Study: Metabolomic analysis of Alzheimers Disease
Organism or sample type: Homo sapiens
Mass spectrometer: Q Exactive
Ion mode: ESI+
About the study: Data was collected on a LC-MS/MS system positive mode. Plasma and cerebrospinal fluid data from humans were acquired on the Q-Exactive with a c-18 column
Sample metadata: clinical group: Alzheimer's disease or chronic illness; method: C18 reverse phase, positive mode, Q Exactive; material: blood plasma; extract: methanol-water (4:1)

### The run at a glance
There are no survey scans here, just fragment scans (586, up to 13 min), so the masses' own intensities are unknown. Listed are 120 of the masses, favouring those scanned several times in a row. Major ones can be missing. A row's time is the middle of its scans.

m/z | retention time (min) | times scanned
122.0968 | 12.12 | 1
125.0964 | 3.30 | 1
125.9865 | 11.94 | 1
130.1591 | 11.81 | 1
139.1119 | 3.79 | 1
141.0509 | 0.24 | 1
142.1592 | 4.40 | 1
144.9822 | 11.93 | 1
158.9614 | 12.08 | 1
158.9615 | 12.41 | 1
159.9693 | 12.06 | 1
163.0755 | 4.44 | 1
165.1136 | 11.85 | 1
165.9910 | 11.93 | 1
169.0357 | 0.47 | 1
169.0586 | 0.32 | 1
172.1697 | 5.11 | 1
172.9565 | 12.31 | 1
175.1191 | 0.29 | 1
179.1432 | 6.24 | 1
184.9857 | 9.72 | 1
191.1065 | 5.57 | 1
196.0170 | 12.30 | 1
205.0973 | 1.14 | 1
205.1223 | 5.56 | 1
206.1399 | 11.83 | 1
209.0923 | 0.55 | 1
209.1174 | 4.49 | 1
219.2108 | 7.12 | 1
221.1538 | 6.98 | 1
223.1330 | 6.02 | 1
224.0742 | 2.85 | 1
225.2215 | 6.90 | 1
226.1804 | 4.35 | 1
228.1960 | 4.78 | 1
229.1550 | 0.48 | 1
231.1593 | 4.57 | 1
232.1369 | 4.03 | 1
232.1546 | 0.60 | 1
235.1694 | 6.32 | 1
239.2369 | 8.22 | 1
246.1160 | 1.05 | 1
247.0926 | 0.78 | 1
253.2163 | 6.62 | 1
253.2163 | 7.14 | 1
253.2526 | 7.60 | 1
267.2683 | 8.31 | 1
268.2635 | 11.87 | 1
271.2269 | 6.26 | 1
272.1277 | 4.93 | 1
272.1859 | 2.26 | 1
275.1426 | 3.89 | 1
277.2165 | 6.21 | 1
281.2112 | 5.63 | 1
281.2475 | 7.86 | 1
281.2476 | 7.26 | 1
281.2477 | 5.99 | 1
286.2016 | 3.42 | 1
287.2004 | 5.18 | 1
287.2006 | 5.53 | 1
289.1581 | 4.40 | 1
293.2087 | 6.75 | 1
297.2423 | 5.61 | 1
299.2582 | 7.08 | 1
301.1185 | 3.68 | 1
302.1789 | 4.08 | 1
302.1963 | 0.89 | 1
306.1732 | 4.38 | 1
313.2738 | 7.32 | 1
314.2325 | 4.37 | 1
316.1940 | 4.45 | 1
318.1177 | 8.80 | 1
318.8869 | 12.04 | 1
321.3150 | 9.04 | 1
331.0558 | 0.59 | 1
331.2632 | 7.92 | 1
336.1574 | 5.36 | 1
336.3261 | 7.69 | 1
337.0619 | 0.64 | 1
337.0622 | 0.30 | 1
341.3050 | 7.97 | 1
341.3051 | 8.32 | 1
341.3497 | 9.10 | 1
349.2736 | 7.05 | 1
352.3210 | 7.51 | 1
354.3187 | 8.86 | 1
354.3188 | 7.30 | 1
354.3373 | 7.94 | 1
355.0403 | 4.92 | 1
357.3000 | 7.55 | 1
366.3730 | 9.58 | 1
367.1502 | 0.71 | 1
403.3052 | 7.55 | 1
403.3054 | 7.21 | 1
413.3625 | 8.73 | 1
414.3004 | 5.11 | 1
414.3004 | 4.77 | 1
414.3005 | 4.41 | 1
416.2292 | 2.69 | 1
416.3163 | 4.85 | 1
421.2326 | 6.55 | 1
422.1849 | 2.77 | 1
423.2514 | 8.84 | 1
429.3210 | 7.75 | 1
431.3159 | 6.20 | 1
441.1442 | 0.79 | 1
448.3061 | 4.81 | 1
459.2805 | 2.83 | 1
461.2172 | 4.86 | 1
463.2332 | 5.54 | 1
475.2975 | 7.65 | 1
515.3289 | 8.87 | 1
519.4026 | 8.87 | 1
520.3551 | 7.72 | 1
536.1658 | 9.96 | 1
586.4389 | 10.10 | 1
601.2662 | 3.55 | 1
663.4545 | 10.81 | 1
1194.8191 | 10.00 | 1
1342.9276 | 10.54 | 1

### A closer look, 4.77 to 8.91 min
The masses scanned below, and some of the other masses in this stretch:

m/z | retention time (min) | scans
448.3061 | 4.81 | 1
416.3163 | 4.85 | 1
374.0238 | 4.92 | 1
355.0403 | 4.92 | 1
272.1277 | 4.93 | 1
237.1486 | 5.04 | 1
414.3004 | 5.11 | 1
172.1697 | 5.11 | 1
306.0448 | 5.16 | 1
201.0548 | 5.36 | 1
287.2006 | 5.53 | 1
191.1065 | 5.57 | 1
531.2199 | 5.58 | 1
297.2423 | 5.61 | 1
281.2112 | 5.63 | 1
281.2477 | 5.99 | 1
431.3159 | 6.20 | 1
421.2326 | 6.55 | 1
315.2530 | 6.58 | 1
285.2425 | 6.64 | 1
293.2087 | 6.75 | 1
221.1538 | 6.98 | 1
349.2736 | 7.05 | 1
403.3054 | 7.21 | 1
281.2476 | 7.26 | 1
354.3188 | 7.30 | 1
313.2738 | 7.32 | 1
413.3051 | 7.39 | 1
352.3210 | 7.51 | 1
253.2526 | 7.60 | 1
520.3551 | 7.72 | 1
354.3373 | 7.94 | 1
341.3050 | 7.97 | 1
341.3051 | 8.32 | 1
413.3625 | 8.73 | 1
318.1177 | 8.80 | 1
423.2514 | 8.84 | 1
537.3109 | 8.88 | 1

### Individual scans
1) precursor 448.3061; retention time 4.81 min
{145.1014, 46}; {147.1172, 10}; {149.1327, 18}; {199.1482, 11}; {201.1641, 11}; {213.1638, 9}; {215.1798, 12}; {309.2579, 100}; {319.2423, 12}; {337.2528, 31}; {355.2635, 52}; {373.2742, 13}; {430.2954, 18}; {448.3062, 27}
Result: The ion is C26H42NO5+. Class: Steroids and steroid derivatives.
Peak assignments: 448.3062 C26H42NO5+ precursor | 430.2954 C26H40NO4+ (H2O lost) | 373.2742 C24H37O3+ (C2H5NO2 lost) | 355.2635 C24H35O2+ (C2H7NO3 lost) | 337.2528 C24H33O+ | 319.2423 C24H31+ | 309.2579 C23H33+ (C3H9NO5 lost) | 215.1798 C16H23+ | 213.1638 C16H21+ | 201.1641 C15H21+ | 199.1482 C15H19+ | 149.1327 C11H17+ | 147.1172 C11H15+ | 145.1014 C11H13+

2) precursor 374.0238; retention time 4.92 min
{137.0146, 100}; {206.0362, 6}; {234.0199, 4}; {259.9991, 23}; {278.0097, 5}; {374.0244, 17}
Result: C14H13N3O4S2, seen as [M+Na]+. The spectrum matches Meloxicam, C1(C(=O)Nc2ncc(C)s2)=C(O)c2ccccc2S(=O)(=O)N1C (MSI level 2). Could also be Cc1cnc(NC(=O)C2C(=O)c3ccccc3S(=O)(=O)N2C)s1. Belongs to Benzothiazines.
Peak assignments: 374.0244 C14H13N3NaO4S2+ precursor | 259.9991 C10H7NNaO4S+ (C4H6N2S lost) | 234.0199 C9H9NNaO3S+ (C5H4N2OS lost) | 137.0146 C4H6N2NaS+

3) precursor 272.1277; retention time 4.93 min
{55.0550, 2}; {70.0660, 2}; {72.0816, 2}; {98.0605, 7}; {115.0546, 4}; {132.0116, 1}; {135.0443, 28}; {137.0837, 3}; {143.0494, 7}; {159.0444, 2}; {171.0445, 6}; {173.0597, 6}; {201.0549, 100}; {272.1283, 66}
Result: C16H17NO3, [M+H]+: Piperyline or an isomer (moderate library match). c1cc(C=CC=CC(=O)N2CCCC2)cc2c1OCO2. (Benzodioxoles).
Peak assignments: 272.1283 C16H18NO3+ precursor | 201.0549 C12H9O3+ (C4H9N lost) | 173.0597 C11H9O2+ (C5H9NO lost) | 171.0445 C11H7O2+ (C5H11NO lost) | 159.0444 C10H7O2+ (C6H11NO lost) | 143.0494 C10H7O+ (C6H11NO2 lost) | 135.0443 C8H7O2+ (C8H11NO lost) | 115.0546 C9H7+ (C7H11NO3 lost) | 98.0605 C5H8NO+ (C11H10O2 lost)

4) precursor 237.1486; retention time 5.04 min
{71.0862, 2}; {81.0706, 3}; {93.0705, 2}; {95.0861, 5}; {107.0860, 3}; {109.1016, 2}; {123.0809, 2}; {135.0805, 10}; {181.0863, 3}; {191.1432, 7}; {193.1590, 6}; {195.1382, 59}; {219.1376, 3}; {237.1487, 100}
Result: The ion is C14H21O3+.
Peak assignments: 237.1487 C14H21O3+ precursor | 195.1382 C12H19O2+ (C2H2O lost) | 193.1590 C13H21O+ (CO2 lost) | 191.1432 C13H19O+ (CH2O2 lost) | 181.0863 C10H13O3+ (C4H8 lost) | 135.0805 C9H11O+ (C5H10O2 lost) | 123.0809 C8H11O+ (C6H10O2 lost) | 107.0860 C8H11+ (C6H10O3 lost) | 95.0861 C7H11+ (C7H10O3 lost) | 93.0705 C7H9+ (C7H12O3 lost) | 81.0706 C6H9+ (C8H12O3 lost) | 71.0862 C5H11+ (C9H10O3 lost)

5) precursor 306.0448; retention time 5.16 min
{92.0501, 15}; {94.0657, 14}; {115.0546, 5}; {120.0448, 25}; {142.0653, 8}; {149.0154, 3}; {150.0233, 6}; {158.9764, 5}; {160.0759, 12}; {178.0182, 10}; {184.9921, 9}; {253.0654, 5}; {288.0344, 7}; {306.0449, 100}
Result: C16H14Cl2NO+; most likely C16H13Cl2NO as [M+H]+. No structure assigned.
Peak assignments: 306.0449 C16H14Cl2NO+ precursor | 288.0344 C16H12Cl2N+ (H2O lost) | 253.0654 C16H12ClN+• | 184.9921 C9H7Cl2+ (C7H7NO lost) | 160.0759 C10H10NO+ (C6H4Cl2 lost) | 158.9764 C7H5Cl2+ (C9H9NO lost) | 150.0233 C9H7Cl+• | 149.0154 C9H6Cl+ (C7H8ClNO lost) | 142.0653 C10H8N+ (C6H6Cl2O lost) | 120.0448 C7H6NO+ (C9H8Cl2 lost) | 115.0546 C9H7+ (C7H7Cl2NO lost) | 94.0657 C6H8N+ | 92.0501 C6H6N+

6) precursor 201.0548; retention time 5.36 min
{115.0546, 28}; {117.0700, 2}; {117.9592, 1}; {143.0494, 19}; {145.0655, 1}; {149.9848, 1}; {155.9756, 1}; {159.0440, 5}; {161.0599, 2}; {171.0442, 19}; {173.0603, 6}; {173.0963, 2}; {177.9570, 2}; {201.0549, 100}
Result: The ion is C12H9O3+. Class: Benzodioxoles.
Peak assignments: 201.0549 C12H9O3+ precursor | 173.0603 C11H9O2+ (CO lost) | 171.0442 C11H7O2+ (CH2O lost) | 159.0440 C10H7O2+ (C2H2O lost) | 143.0494 C10H7O+ (C2H2O2 lost) | 117.0700 C9H9+ (C3O3 lost) | 115.0546 C9H7+ (C3H2O3 lost)

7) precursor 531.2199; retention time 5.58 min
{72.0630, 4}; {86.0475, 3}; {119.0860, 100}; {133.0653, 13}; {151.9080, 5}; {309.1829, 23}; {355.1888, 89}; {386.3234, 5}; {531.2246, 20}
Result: Tentative composition C26H36NaO10+.
Peak assignments: 531.2246 C26H36NaO10+ precursor | 355.1888 C20H28NaO4+ (C6H8O6 lost) | 309.1829 C19H26NaO2+ | 133.0653 C9H9O+ | 119.0860 C9H11+

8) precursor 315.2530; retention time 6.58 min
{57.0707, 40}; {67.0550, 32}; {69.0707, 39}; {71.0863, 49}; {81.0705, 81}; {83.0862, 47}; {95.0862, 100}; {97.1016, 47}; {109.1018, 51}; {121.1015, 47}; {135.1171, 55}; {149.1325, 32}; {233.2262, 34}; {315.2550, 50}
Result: C18H35O4+; most likely C18H34O4 as [M+H]+. No structure assigned.
Peak assignments: 315.2550 C18H35O4+ precursor | 149.1325 C11H17+ | 135.1171 C10H15+ | 121.1015 C9H13+ | 109.1018 C8H13+ | 97.1016 C7H13+ | 95.0862 C7H11+ | 83.0862 C6H11+ | 81.0705 C6H9+ | 71.0863 C5H11+ | 69.0707 C5H9+ | 67.0550 C5H7+ | 57.0707 C4H9+

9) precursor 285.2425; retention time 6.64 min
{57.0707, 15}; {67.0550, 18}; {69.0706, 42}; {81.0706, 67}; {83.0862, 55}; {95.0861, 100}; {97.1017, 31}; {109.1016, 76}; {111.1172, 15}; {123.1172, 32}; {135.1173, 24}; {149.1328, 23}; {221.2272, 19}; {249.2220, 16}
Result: The ion is C17H33O3+.
Peak assignments: 249.2220 C17H29O+ (2 H2O lost) | 221.2272 C16H29+ (CH2O2 + H2O lost) | 149.1328 C11H17+ | 135.1173 C10H15+ | 123.1172 C9H15+ (C8H18O3 lost) | 111.1172 C8H15+ (C9H18O3 lost) | 109.1016 C8H13+ (C9H20O3 lost) | 97.1017 C7H13+ (C10H20O3 lost) | 95.0861 C7H11+ (C10H22O3 lost) | 83.0862 C6H11+ | 81.0706 C6H9+ | 69.0706 C5H9+ | 67.0550 C5H7+ | 57.0707 C4H9+

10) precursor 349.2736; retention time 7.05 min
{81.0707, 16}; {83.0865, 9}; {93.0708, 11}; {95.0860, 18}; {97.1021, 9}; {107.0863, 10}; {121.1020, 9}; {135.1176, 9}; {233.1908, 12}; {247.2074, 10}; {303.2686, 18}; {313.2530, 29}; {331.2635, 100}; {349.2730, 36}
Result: The ion is C22H37O3+.
Candidates for C22H38O4 [M+H-H2O]+, with the chance of each: 7-[2-(3-hydroxydec-1-enyl)-5-oxocyclopentyl]heptanoic acid, CCCCCCCC(O)C=CC1CCC(=O)C1CCCCCCC(=O)O 12% | CCCCCC(O)C=CC1CCC(=O)C1CCCCC(C)(C)CC(=O)O 8% | something else 80%
Peak assignments: 349.2730 C22H37O3+ precursor | 331.2635 C22H35O2+ (H2O lost) | 313.2530 C22H33O+ (2 H2O lost) | 303.2686 C21H35O+ (CH2O2 lost) | 247.2074 C17H27O+ (C5H10O2 lost) | 233.1908 C16H25O+ (C6H12O2 lost) | 135.1176 C10H15+ | 121.1020 C9H13+ | 107.0863 C8H11+ | 97.1021 C7H13+ | 95.0860 C7H11+ | 93.0708 C7H9+ | 83.0865 C6H11+ | 81.0707 C6H9+

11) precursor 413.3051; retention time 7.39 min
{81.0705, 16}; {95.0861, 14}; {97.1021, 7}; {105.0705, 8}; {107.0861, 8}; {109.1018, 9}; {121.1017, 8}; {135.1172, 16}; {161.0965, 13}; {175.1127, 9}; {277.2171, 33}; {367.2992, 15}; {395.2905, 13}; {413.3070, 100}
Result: C27H41O3+; most likely C27H40O3 as [M+H]+. No structure assigned. Class: Steroids and steroid derivatives.
Candidates for C27H40O3 [M+H]+, with the chance of each: CC(CCCC(C)C1CCC2C3C=CC4=CC(=O)CCC4(C)C3CCC12C)C(=O)O (in silico) 15% | COC(=O)CCCCC(C)C1CCC2C3C=CC4=CC(=O)CCC4(C)C3CCC12C 4% | something else 81%
Peak assignments: 413.3070 C27H41O3+ precursor | 277.2171 C18H29O2+ (C9H12O lost) | 175.1127 C12H15O+ | 161.0965 C11H13O+ | 135.1172 C10H15+ | 121.1017 C9H13+ | 109.1018 C8H13+ | 107.0861 C8H11+ | 105.0705 C8H9+ | 97.1021 C7H13+ | 95.0861 C7H11+ | 81.0705 C6H9+

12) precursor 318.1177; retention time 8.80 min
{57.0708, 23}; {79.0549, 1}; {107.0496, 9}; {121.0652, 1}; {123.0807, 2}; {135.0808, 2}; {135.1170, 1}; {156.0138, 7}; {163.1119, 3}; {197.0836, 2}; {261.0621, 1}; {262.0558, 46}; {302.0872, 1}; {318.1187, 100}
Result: Mass differences fit C4H8 to 262.0558. Small ions: 163.1119 C11H15O+, 107.0496 C7H7O+.

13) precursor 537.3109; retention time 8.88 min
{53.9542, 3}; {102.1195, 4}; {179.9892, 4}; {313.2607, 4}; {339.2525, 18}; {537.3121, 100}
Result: Tentative composition C31H47NaO4P+. This ion alone may not settle the call.

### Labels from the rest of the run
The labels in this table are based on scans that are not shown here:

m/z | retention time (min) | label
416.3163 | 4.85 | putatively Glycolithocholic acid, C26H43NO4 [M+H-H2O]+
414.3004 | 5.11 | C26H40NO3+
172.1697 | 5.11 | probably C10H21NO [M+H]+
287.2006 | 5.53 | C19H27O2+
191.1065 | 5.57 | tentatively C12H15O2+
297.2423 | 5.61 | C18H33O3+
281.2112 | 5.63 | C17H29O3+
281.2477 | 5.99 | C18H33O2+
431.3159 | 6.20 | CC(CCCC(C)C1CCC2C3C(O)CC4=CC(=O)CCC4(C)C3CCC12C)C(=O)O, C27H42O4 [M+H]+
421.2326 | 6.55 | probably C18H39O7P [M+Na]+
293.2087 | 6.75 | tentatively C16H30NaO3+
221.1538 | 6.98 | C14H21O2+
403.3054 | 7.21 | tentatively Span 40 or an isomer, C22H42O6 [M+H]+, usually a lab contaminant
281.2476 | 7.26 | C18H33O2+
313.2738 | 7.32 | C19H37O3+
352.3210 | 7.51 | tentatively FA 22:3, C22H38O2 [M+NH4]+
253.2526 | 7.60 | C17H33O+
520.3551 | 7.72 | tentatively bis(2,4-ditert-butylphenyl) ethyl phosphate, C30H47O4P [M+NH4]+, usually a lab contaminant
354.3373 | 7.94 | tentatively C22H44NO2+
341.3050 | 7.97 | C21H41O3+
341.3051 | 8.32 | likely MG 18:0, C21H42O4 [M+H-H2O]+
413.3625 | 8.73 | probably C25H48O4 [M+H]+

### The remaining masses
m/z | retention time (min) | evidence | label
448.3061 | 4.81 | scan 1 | C26H42NO5+
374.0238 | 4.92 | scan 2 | putatively Meloxicam or an isomer, C14H13N3O4S2 [M+Na]+
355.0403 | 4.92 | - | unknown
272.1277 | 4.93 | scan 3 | tentatively Piperyline or an isomer, C16H17NO3 [M+H]+
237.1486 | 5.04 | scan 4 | C14H21O3+
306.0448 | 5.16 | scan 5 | probably C16H13Cl2NO [M+H]+
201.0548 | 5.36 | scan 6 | C12H9O3+
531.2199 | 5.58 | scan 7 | tentatively C26H36NaO10+
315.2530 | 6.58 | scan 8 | probably C18H34O4 [M+H]+
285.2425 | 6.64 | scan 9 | C17H33O3+
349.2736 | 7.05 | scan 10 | C22H37O3+
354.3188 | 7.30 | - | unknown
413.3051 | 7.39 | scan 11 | probably C27H40O3 [M+H]+
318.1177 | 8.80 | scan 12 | unknown
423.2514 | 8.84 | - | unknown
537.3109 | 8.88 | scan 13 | tentatively C31H47NaO4P+